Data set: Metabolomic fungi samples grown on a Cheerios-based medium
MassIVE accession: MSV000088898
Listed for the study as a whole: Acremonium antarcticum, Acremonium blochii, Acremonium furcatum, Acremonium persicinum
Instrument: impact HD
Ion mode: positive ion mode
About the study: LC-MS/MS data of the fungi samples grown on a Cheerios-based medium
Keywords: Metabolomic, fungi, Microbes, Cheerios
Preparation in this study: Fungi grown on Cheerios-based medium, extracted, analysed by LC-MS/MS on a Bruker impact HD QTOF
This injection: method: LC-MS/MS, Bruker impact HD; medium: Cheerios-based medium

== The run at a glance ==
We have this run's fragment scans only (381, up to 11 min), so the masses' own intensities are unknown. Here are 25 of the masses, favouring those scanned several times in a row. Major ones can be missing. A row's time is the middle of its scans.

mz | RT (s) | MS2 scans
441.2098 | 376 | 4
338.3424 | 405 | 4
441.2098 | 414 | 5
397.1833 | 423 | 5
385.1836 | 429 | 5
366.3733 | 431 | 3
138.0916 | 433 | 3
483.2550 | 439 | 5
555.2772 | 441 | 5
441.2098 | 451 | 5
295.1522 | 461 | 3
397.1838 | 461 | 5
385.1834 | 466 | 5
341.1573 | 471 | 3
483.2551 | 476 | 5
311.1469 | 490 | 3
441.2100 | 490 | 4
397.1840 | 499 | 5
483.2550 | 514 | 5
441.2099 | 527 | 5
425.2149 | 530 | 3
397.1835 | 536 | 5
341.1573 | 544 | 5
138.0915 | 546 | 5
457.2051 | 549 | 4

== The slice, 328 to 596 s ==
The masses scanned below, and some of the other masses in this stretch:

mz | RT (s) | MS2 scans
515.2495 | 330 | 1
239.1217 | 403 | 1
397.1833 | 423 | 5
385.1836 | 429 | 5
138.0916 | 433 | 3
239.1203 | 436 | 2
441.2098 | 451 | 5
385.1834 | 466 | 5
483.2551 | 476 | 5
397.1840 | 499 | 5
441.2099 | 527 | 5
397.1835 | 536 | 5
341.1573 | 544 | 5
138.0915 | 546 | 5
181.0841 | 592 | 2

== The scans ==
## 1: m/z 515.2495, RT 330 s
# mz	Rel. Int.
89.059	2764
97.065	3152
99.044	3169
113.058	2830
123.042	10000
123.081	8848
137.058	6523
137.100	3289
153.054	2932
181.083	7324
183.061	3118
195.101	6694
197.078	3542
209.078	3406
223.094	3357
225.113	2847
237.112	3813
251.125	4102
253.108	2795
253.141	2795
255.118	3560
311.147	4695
Ion formula probably C21H35N6O9+. This spectrum alone may not be enough to confirm it.

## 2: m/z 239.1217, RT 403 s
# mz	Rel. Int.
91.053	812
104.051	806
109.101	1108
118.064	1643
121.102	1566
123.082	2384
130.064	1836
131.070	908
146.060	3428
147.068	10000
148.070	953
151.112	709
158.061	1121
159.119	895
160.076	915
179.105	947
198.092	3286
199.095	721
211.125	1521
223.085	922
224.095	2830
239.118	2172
Mass differences fit CO to 211.125. Small ions: 121.102 C9H13+, 109.101 C8H13+.

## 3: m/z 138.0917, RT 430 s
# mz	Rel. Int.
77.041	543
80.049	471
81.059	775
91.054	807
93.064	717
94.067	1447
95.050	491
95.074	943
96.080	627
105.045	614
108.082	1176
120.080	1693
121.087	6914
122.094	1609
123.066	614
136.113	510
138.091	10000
Ion C8H12NO+, likely [M+H]+ of C8H11NO; structure open. This scan alone may not settle the call.
Candidates for C8H11NO [M+H]+, with the chance of each: 2-ethynyl-1-methyl-1-oxido-3,6-dihydro-2H-pyridin-1-ium, C#CC1CC=CC[N+]1(C)[O-]: 10%; N,N-Dimethylaniline N-oxide, C[N+](C)([O-])c1ccccc1: 6%; something else: 84%

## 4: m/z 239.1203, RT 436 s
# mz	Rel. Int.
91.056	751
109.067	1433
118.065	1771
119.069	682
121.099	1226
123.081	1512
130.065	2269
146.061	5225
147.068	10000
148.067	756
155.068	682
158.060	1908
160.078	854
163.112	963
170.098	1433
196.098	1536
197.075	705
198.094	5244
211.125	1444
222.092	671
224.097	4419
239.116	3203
Formula candidates: C12H19N2OS+ 0.50. Mass differences fit CO to 211.125. Small ions: 118.065 C8H8N+.

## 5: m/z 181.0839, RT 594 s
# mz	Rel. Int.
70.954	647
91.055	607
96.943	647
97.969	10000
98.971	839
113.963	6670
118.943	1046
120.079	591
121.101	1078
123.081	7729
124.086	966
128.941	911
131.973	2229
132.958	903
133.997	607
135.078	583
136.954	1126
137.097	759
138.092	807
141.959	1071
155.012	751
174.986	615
Not annotated.

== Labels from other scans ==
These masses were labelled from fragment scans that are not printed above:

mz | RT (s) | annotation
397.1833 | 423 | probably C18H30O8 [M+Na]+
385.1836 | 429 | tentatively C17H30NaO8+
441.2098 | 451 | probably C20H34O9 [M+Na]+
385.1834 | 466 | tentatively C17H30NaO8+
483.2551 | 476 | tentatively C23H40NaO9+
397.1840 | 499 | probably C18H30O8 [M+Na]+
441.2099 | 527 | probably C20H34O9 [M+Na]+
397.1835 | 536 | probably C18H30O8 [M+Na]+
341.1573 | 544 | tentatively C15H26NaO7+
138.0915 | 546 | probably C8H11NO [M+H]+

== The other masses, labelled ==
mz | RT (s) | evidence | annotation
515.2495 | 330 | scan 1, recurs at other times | tentatively C21H35N6O9+ (perhaps background, or a peak's tail)
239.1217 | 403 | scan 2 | unassigned
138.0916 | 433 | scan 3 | probably C8H11NO [M+H]+
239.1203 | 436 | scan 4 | unassigned
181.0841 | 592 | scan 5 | unassigned